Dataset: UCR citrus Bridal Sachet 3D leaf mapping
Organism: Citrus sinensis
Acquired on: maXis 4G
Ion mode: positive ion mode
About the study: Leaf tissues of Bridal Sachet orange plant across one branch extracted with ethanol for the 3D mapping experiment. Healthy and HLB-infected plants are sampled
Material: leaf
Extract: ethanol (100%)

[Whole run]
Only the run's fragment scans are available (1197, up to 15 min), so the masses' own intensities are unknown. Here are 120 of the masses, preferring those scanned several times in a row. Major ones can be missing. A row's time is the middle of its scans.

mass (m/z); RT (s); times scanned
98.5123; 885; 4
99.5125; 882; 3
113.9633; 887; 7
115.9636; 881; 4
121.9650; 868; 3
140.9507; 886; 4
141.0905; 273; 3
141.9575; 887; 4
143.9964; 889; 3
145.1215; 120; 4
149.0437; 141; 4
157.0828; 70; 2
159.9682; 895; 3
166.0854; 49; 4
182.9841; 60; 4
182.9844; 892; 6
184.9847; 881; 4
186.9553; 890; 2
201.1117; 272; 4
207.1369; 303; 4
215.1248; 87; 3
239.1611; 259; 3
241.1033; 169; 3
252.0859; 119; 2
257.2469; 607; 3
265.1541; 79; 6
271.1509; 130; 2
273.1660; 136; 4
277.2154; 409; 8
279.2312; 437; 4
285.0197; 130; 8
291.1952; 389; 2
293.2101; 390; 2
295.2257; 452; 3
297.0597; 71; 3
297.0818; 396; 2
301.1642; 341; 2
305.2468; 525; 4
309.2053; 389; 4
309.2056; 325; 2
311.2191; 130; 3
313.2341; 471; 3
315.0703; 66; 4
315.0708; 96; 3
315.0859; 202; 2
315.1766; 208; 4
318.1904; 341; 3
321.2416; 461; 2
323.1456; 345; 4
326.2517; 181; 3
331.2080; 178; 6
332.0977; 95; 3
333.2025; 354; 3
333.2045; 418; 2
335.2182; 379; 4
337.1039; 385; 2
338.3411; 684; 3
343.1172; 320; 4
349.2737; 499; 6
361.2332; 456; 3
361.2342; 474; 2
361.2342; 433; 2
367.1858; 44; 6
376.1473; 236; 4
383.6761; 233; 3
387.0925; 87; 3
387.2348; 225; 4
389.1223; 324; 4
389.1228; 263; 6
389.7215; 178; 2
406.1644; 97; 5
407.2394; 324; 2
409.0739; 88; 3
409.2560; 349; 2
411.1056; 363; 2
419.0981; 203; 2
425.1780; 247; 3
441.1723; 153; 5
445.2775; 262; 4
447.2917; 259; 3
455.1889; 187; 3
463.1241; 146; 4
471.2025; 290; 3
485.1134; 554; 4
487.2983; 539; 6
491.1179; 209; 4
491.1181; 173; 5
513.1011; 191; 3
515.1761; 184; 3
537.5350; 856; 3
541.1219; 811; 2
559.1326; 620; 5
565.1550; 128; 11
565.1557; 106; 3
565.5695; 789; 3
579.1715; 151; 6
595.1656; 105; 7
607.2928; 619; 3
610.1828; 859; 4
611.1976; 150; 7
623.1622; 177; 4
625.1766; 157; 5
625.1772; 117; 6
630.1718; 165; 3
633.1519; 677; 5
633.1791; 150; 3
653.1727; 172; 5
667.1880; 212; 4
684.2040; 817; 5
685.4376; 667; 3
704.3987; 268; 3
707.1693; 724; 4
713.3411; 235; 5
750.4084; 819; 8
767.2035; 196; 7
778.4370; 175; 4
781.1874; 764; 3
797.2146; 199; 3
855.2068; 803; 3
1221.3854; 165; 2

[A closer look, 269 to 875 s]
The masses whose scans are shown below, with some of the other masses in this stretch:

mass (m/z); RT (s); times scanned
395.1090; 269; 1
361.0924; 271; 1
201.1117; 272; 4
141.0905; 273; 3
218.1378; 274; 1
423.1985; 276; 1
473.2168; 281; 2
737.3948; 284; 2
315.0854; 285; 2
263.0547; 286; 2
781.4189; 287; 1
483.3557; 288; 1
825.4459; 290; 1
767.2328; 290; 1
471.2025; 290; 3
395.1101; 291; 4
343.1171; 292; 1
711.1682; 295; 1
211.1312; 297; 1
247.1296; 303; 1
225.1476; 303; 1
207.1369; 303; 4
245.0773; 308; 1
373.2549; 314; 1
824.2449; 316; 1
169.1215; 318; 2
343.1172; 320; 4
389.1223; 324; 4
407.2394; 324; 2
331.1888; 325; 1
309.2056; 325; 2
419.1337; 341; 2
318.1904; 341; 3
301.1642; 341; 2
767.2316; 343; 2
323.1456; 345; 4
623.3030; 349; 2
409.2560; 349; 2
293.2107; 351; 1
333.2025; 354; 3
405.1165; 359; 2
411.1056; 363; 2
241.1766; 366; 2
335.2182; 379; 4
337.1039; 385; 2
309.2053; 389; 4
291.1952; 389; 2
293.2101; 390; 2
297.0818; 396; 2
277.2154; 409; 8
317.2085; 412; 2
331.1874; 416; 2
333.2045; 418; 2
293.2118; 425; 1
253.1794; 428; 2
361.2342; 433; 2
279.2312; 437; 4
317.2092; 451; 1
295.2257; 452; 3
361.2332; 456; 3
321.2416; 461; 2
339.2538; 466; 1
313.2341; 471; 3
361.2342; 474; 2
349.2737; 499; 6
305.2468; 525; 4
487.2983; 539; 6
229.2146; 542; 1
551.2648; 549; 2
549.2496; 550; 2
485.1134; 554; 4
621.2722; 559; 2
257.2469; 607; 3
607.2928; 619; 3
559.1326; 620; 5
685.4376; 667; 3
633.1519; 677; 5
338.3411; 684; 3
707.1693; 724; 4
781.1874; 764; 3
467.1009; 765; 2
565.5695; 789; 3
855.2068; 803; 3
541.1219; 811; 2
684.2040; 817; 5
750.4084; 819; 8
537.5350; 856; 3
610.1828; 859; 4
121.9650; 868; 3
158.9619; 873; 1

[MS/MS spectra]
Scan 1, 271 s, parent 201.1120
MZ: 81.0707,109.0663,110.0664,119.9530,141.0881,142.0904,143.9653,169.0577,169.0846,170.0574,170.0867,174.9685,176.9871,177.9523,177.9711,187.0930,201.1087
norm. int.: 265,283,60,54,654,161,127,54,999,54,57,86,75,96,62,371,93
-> Mass differences fit CH4O to 169.0846. The ion is C10H17O4+. This scan alone may not settle the call. Some main peaks are unassigned, so the spectrum may be mixed.

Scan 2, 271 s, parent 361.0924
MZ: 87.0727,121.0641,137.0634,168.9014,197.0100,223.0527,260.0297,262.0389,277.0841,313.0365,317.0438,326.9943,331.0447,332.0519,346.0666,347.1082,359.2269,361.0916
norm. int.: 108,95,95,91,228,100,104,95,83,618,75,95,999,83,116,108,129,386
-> Assigned ions: 331.0447 C16H11O8+, 121.0641 C8H9O+. Likely formula C18H16O8 ([M+H]+, ion C18H17O8+). Confidence 0.89. Likely class: Flavonoids.
Candidates for C18H16O8 [M+H]+, with the chance of each:
Sideritoflavone, COc1c(OC)c(O)c2c(=O)cc(-c3ccc(O)c(O)c3)oc2c1OC (0.27)
none of these (0.73)

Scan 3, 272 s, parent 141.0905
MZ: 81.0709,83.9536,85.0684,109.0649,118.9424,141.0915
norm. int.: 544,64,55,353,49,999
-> Mass differences fit CH4O to 109.0649. Assigned product ions: 109.0649 C7H9O+, 81.0709 C6H9+. Likely formula C8H12O2 ([M+H]+, ion C8H13O2+). Confidence 0.85.
Candidates for C8H12O2 [M+H]+, with the chance of each:
methyl 5-methylcyclopentene-1-carboxylate, COC(=O)C1=CCCC1C (0.14)
methyl spiro[2.3]hexane-6-carboxylate, COC(=O)C1CCC12CC2 (0.10)
C=C1CC(C(=O)OC)C1C (0.09)
methyl 2-ethylcyclobutene-1-carboxylate, CCC1=C(C(=O)OC)CC1 (0.04)
none of these (0.63)

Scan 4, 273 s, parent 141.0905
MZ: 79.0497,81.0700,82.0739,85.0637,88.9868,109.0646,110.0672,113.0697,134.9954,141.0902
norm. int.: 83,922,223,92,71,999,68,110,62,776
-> Fragment formulas: 109.0646 C7H9O+, 85.0637 C5H9O+, 81.0700 C6H9+. The ion is C8H13O2+. Confidence 1.00.

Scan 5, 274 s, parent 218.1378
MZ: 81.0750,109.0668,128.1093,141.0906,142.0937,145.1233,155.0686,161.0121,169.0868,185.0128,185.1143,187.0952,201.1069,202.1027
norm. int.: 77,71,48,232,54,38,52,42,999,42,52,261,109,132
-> Peaks explained: 187.0952 C9H15O4+, 169.0868 C9H13O3+, 155.0686 C8H11O3+, 141.0906 C8H13O2+. Likely formula C10H16O4 ([M+NH4]+, ion C10H20NO4+). Confidence 0.94.
Candidates for C10H16O4 [M+NH4]+, with the chance of each:
dimethyl cyclohexane-1,1-dicarboxylate, COC(=O)C1(C(=O)OC)CCCCC1 (0.10)
dimethyl cyclohexanedicarboxylate, COC(=O)C1CCC(C(=O)OC)CC1 (0.04)
none of these (0.86)

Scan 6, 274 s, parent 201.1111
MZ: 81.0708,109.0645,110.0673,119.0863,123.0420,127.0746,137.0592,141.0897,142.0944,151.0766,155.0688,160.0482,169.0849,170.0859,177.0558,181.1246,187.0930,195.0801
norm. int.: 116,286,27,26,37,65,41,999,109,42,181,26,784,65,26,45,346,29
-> Comes out with scan 5, and the two masses fit one molecule, C10H16O4, as [M+NH4]+ there and [M+H]+ here. So this ion is probably C10H17O4+.
Candidates for C10H16O4 [M+H]+, with the chance of each:
dimethyl cyclohexanedicarboxylate, COC(=O)C1CCC(C(=O)OC)CC1 (0.21)
dimethyl cyclohexane-1,1-dicarboxylate, COC(=O)C1(C(=O)OC)CCCCC1 (0.08)
dimethyl (1R,2R)-cyclohexane-1,2-dicarboxylate, COC(=O)C1CCCCC1C(=O)OC (0.04)
dimethyl 3-methylcyclopentane-1,1-dicarboxylate, COC(=O)C1(C(=O)OC)CCC(C)C1 (0.04)
none of these (0.63)

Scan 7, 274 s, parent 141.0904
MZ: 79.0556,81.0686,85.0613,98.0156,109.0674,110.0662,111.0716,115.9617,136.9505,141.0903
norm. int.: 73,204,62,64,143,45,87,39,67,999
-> Mass differences fit C2H4O2 to 81.0686. The ion is C8H13O2+. This scan alone may not settle the call.

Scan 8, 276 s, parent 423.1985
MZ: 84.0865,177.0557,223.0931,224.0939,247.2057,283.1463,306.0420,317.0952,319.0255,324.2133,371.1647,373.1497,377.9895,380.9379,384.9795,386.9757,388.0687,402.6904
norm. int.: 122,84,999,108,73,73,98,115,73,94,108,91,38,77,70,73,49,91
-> Elutes with scan 5, and the two masses fit one molecule, C10H16O4, as [M+NH4]+ there and [2M+Na]+ here. The ion is then C20H32NaO8+.

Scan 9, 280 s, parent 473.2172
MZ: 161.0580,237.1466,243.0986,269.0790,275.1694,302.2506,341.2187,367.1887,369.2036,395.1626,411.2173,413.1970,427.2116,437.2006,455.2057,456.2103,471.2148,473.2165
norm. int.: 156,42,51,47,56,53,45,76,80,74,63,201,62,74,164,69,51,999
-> Mass differences fit H2O to 455.2057, CH2O2 to 427.2116, C2H4O2 to 413.1970. Assigned product ions: 455.2057 C26H31O7+, 413.1970 C24H29O6+, 369.2036 C23H29O4+, 161.0580 C10H9O2+. Tentative composition C26H33O8+. Confidence 0.61.
Candidates for C26H32O8 [M+H]+, with the chance of each:
CC1(C)OC2CC(=O)OCC23C1CC(O)C1(C)C3CCC2(C)C(c3ccoc3)OC(=O)C3OC321 (0.14)
Isoobacunoic acid, CC1(C)OC(CC(=O)O)C2(C)C1CC(=O)C1(C)C2CCC2(C)C(c3ccoc3)OC(=O)C3OC321 (0.04)
none of these (0.82)

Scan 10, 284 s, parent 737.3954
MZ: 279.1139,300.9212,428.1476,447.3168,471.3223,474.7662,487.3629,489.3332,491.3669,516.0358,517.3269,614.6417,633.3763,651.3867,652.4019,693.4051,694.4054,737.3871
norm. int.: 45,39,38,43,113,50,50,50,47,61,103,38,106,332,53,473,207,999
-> Mass differences fit CO2 to 693.4051. Tentative composition C43H53N4O7+. This scan alone may not settle the call. Confidence 0.81.

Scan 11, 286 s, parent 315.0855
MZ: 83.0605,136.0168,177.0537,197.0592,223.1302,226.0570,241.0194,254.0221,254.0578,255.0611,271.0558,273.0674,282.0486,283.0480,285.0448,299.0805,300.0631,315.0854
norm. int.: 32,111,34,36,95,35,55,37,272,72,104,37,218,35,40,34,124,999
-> Likely formula C17H14O6 ([M+H]+, ion C17H15O6+). Confidence 0.84.

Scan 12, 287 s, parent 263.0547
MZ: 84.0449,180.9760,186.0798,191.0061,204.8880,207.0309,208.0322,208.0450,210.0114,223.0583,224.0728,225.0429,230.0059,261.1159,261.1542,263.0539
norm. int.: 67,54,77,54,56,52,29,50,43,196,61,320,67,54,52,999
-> Reads as siloxane background ion. This scan alone may not settle the call. Confidence 0.93.

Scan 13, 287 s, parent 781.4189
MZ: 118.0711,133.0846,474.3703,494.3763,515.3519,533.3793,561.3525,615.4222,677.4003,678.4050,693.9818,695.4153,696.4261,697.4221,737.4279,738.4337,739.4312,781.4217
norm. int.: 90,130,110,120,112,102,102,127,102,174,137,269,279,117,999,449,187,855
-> Mass differences fit CO2 to 737.4279, C3H2O3 to 695.4153. No confident formula. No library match.

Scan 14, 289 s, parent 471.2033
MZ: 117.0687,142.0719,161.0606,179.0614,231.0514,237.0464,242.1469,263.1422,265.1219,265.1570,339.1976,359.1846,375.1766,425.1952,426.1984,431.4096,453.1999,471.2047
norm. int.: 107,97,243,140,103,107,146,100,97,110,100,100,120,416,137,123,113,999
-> Mass differences fit CH2O2 to 425.1952. Assigned product ions: 425.1952 C25H29O6+, 375.1766 C21H27O6+, 265.1570 C19H21O+, 263.1422 C19H19O+, 161.0606 C10H9O2+, 117.0687 C9H9+. [M+H]+ of C26H30O8; best candidate, uncertain: Limonin, CC1(C)OC2CC(=O)OCC23C1CC(=O)C1(C)C3CCC2(C)C(c3ccoc3)OC(=O)C3OC321.

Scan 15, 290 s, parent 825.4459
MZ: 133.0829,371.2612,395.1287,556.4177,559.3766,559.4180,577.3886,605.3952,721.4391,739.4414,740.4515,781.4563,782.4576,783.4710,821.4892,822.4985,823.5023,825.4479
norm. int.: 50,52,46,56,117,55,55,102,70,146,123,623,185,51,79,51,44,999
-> Mass differences fit CO2 to 781.4563, C3H2O3 to 739.4414. No confident formula. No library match.

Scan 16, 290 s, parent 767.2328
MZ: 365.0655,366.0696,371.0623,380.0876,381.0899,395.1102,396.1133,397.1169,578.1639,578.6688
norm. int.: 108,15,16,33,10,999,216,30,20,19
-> The ion is C40H40NaO14+. Confidence 1.00. Likely class: Flavonoids.

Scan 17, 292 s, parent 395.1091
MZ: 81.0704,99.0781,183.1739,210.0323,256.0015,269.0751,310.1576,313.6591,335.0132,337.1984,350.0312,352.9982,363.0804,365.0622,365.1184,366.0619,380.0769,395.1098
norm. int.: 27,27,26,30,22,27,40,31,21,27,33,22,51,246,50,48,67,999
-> Mass differences fit CH4O to 363.0804. Assigned product ions: 365.0622 C18H14NaO7+, 363.0804 C19H16NaO6+. Likely formula C20H20O7 ([M+Na]+, ion C20H20NaO7+). Confidence 0.83. Likely class: Flavonoids.

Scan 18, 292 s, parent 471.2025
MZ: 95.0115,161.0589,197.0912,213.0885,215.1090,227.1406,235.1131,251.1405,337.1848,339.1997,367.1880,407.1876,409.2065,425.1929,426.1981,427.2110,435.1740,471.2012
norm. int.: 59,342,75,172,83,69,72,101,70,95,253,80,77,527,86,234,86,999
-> Mass differences fit CO2 to 427.2110, CH2O2 to 425.1929, CH2O2 + H2O to 407.1876. Peaks explained: 425.1929 C25H29O6+, 161.0589 C10H9O2+. [M+H]+ of C26H30O8; best candidate, uncertain: Limonin, CC1(C)OC2CC(=O)OCC23C1CC(=O)C1(C)C3CCC2(C)C(c3ccoc3)OC(=O)C3OC321. Confidence 0.63.
Candidates for C26H30O8 [M+H]+, with the chance of each:
Limonin, CC1(C)OC2CC(=O)OCC23C1CC(=O)C1(C)C3CCC2(C)C(c3ccoc3)OC(=O)C3OC321 (0.63)
CC1(C)OC2CC(=O)OCC23C1CC(=O)C1(C)C3CCC2(C)C(c3ccco3)OC(=O)C3OC321 (0.07)
CC1(C)OC2CC(=O)OCC23C1C(=O)CC1(C)C3CCC2(C)C(c3ccoc3)OC(=O)C3OC321 (0.06)
CC1(O)CC2CC(=O)OCC23C1CC(=O)C1(C)C3CCC2(C)C(c3ccoc3)OC(=O)C3OC321 (0.04)
none of these (0.20)

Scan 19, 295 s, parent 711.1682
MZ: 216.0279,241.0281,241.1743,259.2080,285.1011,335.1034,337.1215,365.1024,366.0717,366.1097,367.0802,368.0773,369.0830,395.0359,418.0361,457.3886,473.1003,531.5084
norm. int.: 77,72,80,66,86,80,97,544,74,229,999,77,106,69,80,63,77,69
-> Tentative composition C36H32NaO14+. This scan alone may not settle the call. Confidence 0.81.

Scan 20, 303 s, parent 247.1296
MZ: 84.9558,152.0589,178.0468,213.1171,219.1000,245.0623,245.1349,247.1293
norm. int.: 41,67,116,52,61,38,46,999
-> The ion is C13H20NaO3+. This ion alone may not settle the call.

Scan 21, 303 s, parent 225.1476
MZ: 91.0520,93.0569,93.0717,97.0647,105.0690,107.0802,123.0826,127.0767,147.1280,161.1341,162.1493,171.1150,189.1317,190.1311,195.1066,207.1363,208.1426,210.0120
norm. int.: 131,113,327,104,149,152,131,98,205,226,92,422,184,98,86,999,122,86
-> Mass differences fit H2O to 207.1363, 3 H2O to 171.1150. Assigned ions: 207.1363 C13H19O2+, 171.1150 C13H15+, 105.0690 C8H9+, 97.0647 C6H9O+. Tentative composition C13H21O3+. Confidence 0.86.

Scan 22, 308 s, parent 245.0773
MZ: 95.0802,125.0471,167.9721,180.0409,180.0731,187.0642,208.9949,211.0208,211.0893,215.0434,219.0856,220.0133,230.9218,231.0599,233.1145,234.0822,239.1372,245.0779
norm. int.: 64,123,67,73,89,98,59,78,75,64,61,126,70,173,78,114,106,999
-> The ion is C12H14NaO4+. This ion alone may not settle the call.

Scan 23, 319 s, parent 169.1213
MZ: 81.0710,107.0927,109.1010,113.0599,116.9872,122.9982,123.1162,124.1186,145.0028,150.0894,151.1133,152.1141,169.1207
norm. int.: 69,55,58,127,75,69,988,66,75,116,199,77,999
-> Mass differences fit CH2O2 to 123.1162. Likely formula C10H16O2 ([M+H]+, ion C10H17O2+). This scan alone may not settle the call. Confidence 0.93.
Candidates for C10H16O2 [M+H]+, with the chance of each:
Geranic acid, CC(C)=CCCC(C)=CC(=O)O (0.35)
CC1COC(=O)C2C(C)CCC12 (0.10)
Chrysanthemic acid, CC(C)=CC1C(C(=O)O)C1(C)C (0.07)
2-tert-butyl-4-methyl-2,3-dihydropyran-6-one, CC1=CC(=O)OC(C(C)(C)C)C1 (0.03)
6,6-dimethyl-3-propan-2-ylideneoxan-2-one, CC(C)=C1CCC(C)(C)OC1=O (0.03)
none of these (0.42)

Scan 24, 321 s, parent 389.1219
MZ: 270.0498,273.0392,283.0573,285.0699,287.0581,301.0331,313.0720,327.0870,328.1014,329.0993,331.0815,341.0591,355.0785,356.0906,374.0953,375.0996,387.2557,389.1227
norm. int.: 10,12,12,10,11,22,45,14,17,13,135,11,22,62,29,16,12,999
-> Peaks explained: 355.0785 C19H15O7+, 331.0815 C17H15O7+, 329.0993 C18H17O6+, 327.0870 C18H15O6+, 313.0720 C17H13O6+, 301.0331 C15H9O7+. [M+H]+ of C20H20O8: Artemetin, COc1ccc(-c2oc3cc(OC)c(OC)c(O)c3c(=O)c2OC)cc1OC, or an isomer much like it. Confidence 0.93.
Candidates for C20H20O8 [M+H]+, with the chance of each:
Artemetin, COc1ccc(-c2oc3cc(OC)c(OC)c(O)c3c(=O)c2OC)cc1OC (0.46)
none of these (0.54)

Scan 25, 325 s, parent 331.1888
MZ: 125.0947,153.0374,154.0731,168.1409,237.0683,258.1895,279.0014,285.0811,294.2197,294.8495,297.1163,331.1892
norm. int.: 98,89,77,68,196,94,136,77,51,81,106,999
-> Tentative composition C18H28NaO4+. This ion alone may not settle the call.

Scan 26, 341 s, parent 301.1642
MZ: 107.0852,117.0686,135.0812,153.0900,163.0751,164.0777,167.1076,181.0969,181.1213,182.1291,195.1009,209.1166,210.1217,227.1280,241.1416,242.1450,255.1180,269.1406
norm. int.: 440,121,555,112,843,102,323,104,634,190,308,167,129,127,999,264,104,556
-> Fragments: 241.1416 C13H21O4+, 181.1213 C11H17O2+, 163.0751 C10H11O2+, 135.0812 C9H11O+. Likely formula C15H24O6 ([M+H]+, ion C15H25O6+). Confidence 0.96.

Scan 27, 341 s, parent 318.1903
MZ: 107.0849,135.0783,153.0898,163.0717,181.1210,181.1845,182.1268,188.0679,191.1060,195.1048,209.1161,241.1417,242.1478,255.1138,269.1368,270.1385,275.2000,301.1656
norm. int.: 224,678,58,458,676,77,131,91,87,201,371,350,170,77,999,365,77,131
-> Comes out with scan 26, and the two masses fit one molecule, C15H24O6, as [M+H]+ there and [M+NH4]+ here. So this ion is probably C15H28NO6+.

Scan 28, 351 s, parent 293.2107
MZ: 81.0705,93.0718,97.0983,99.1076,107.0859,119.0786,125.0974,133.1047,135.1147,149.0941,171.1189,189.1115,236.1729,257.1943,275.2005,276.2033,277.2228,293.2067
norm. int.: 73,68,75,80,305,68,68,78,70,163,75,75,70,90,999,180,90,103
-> Mass differences fit H2O to 275.2005. Fragment formulas: 275.2005 C18H27O2+, 149.0941 C10H13O+, 107.0859 C8H11+, 81.0705 C6H9+. Likely formula C18H28O3 ([M+H]+, ion C18H29O3+). Confidence 0.86.

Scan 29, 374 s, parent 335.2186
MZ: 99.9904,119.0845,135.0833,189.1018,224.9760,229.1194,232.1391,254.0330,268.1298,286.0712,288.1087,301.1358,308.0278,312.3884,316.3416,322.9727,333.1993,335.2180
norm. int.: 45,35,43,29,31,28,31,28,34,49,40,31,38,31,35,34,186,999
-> Tentative composition C18H32NaO4+. This scan alone may not settle the call.

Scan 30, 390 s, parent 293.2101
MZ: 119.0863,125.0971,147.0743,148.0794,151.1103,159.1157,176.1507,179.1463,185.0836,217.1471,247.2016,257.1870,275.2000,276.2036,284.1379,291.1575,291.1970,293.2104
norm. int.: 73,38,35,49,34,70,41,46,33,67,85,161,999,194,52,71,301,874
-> Mass differences fit H2O to 275.2000, 2 H2O to 257.1870. Fragment formulas: 275.2000 C18H27O2+, 257.1870 C18H25O+, 159.1157 C12H15+, 119.0863 C9H11+. Likely formula C18H28O3 ([M+H]+, ion C18H29O3+). Confidence 0.78.

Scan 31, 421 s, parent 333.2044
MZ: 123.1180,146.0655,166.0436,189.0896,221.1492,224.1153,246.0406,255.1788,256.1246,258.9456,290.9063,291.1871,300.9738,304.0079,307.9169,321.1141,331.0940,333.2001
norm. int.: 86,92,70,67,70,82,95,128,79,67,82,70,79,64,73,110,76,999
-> Tentative composition C18H30NaO4+. This ion alone may not settle the call.

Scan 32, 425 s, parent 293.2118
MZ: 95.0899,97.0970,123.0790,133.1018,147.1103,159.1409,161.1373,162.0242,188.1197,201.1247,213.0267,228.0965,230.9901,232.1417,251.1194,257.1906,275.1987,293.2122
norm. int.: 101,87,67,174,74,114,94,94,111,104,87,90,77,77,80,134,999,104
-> Mass differences fit H2O to 275.1987, 2 H2O to 257.1906. Assigned ions: 275.1987 C18H27O2+, 257.1906 C18H25O+, 133.1018 C10H13+. Likely formula C18H28O3 ([M+H]+, ion C18H29O3+). Confidence 0.80.

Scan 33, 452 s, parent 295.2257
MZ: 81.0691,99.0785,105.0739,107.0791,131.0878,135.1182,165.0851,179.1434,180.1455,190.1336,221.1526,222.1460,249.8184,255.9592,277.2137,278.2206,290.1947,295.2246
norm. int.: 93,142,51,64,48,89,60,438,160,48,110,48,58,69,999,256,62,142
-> Mass differences fit H2O to 277.2137. Fragments: 277.2137 C18H29O2+, 221.1526 C14H21O2+, 179.1434 C12H19O+, 81.0691 C6H9+. Likely formula C18H30O3 ([M+H]+, ion C18H31O3+). Confidence 0.90.

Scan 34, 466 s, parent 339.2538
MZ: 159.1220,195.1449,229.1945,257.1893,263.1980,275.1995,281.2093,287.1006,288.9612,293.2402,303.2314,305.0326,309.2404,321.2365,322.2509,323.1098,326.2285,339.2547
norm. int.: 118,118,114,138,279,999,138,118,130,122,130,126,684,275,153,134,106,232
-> Mass differences fit CH2O to 309.2404, 2 H2O to 303.2314. Fragments: 309.2404 C19H33O3+, 275.1995 C18H27O2+. Tentative composition C20H35O4+. Confidence 0.86.

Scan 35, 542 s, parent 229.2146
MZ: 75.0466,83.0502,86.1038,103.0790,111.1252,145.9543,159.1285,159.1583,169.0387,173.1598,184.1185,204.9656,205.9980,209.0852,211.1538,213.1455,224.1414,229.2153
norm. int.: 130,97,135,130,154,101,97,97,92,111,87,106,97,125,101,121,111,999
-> Tentative composition C14H29O2+. This scan alone may not settle the call. Some main peaks are unassigned, so the spectrum may be mixed.

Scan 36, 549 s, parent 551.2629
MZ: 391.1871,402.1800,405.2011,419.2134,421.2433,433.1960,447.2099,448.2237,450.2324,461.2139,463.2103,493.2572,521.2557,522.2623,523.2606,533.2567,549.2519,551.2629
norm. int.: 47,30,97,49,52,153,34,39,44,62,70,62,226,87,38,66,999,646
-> Ranked ion formulas (unconfirmed): C33H35N4O4+ 0.09. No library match.

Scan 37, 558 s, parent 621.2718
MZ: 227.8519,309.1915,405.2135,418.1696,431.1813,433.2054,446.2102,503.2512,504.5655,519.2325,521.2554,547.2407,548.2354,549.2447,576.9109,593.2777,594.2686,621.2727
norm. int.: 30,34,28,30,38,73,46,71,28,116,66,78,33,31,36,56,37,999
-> Mass differences fit CO to 593.2777. No confident formula. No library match.

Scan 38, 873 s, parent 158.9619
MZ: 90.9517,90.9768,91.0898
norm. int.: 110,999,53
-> Reads as salt cluster ion. Confidence 0.80.

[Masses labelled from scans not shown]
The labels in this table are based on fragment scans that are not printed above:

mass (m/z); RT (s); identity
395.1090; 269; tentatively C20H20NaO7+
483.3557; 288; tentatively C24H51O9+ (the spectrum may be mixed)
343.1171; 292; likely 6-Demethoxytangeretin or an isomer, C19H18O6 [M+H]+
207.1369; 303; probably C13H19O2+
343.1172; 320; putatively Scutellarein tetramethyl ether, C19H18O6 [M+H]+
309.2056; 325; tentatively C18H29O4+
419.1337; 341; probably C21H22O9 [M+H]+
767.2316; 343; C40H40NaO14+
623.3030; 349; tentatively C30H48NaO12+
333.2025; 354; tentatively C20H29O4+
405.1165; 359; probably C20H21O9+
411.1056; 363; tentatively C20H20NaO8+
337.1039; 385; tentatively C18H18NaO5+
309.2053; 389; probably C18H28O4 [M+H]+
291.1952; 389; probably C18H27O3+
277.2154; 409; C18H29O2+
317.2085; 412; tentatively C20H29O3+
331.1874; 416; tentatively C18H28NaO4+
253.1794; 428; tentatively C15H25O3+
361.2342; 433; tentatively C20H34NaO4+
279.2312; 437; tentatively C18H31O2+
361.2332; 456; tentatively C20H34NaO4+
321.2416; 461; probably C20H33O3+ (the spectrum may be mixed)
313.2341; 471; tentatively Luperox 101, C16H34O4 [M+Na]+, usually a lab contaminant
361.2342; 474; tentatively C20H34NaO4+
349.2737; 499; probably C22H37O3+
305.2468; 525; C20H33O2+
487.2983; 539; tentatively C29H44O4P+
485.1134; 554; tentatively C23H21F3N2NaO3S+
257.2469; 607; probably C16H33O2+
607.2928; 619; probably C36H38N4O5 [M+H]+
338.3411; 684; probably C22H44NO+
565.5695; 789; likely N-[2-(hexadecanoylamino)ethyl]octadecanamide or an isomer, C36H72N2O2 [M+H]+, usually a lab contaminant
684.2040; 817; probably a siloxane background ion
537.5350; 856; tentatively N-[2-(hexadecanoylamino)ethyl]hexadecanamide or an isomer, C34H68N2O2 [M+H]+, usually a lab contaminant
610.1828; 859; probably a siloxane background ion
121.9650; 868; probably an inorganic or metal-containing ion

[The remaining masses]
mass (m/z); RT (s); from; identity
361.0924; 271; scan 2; probably C18H16O8 [M+H]+
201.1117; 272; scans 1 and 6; probably C10H16O4 [M+H]+
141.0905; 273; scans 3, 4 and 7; probably C8H12O2 [M+H]+
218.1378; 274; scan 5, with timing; probably [M+NH4]+ of the molecule that gives 201.1117 (C10H16O4)
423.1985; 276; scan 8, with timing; probably [2M+Na]+ of the molecule that gives 201.1117 (C10H16O4)
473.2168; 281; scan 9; tentatively C26H33O8+
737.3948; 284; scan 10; tentatively C43H53N4O7+
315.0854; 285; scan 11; probably C17H14O6 [M+H]+
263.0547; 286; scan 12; probably a siloxane background ion
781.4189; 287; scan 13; not assigned
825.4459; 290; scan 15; not assigned
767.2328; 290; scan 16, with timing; probably [2M+Na]+ of the molecule that gives 395.1101 (C20H20O7)
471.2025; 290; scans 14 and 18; tentatively Limonin, C26H30O8 [M+H]+
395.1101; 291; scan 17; probably C20H20O7 [M+Na]+
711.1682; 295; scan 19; tentatively C36H32NaO14+
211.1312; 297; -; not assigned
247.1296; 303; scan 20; probably C13H20NaO3+
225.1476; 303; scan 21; tentatively C13H21O3+
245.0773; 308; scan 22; probably C12H14NaO4+
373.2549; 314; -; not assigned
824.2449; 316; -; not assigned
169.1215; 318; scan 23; probably C10H16O2 [M+H]+
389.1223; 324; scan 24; Artemetin or an isomer, C20H20O8 [M+H]+
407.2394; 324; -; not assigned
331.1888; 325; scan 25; tentatively C18H28NaO4+
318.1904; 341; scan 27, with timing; probably [M+NH4]+ of the molecule that gives 301.1642 (C15H24O6)
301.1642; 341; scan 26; probably C15H24O6 [M+H]+
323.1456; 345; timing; probably [M+Na]+ of the molecule that gives 301.1642 (C15H24O6)
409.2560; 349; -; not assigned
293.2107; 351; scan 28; probably C18H28O3 [M+H]+
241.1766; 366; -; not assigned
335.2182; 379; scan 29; tentatively C18H32NaO4+
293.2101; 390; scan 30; probably C18H28O3 [M+H]+
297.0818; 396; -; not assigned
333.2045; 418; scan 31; tentatively C18H30NaO4+
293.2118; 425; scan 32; probably C18H28O3 [M+H]+
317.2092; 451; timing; probably [M+Na]+ of the molecule that gives 295.2257 (C18H30O3)
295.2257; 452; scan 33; probably C18H30O3 [M+H]+
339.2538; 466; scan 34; tentatively C20H35O4+
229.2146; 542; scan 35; tentatively C14H29O2+ (the spectrum may be mixed)
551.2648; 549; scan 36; not assigned
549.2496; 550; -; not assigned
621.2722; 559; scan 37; not assigned
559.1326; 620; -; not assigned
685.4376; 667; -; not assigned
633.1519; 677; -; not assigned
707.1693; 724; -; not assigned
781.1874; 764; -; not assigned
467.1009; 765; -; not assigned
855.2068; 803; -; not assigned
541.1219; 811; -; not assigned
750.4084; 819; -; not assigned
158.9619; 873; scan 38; probably a salt cluster ion

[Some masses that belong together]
- At 272 s, 3 masses probably come from one molecule, C10H16O4: 201.1117 [M+H]+, 218.1378 [M+NH4]+ and 423.1985 [2M+Na]+.
- At 291 s, 2 masses probably come from one molecule, C20H20O7: 395.1101 [M+Na]+ and 767.2328 [2M+Na]+.
- At 341 s, 3 masses probably come from one molecule, C15H24O6: 301.1642 [M+H]+, 323.1456 [M+Na]+ and 318.1904 [M+NH4]+.
- At 452 s, 2 masses probably come from one molecule, C18H30O3: 295.2257 [M+H]+ and 317.2092 [M+Na]+.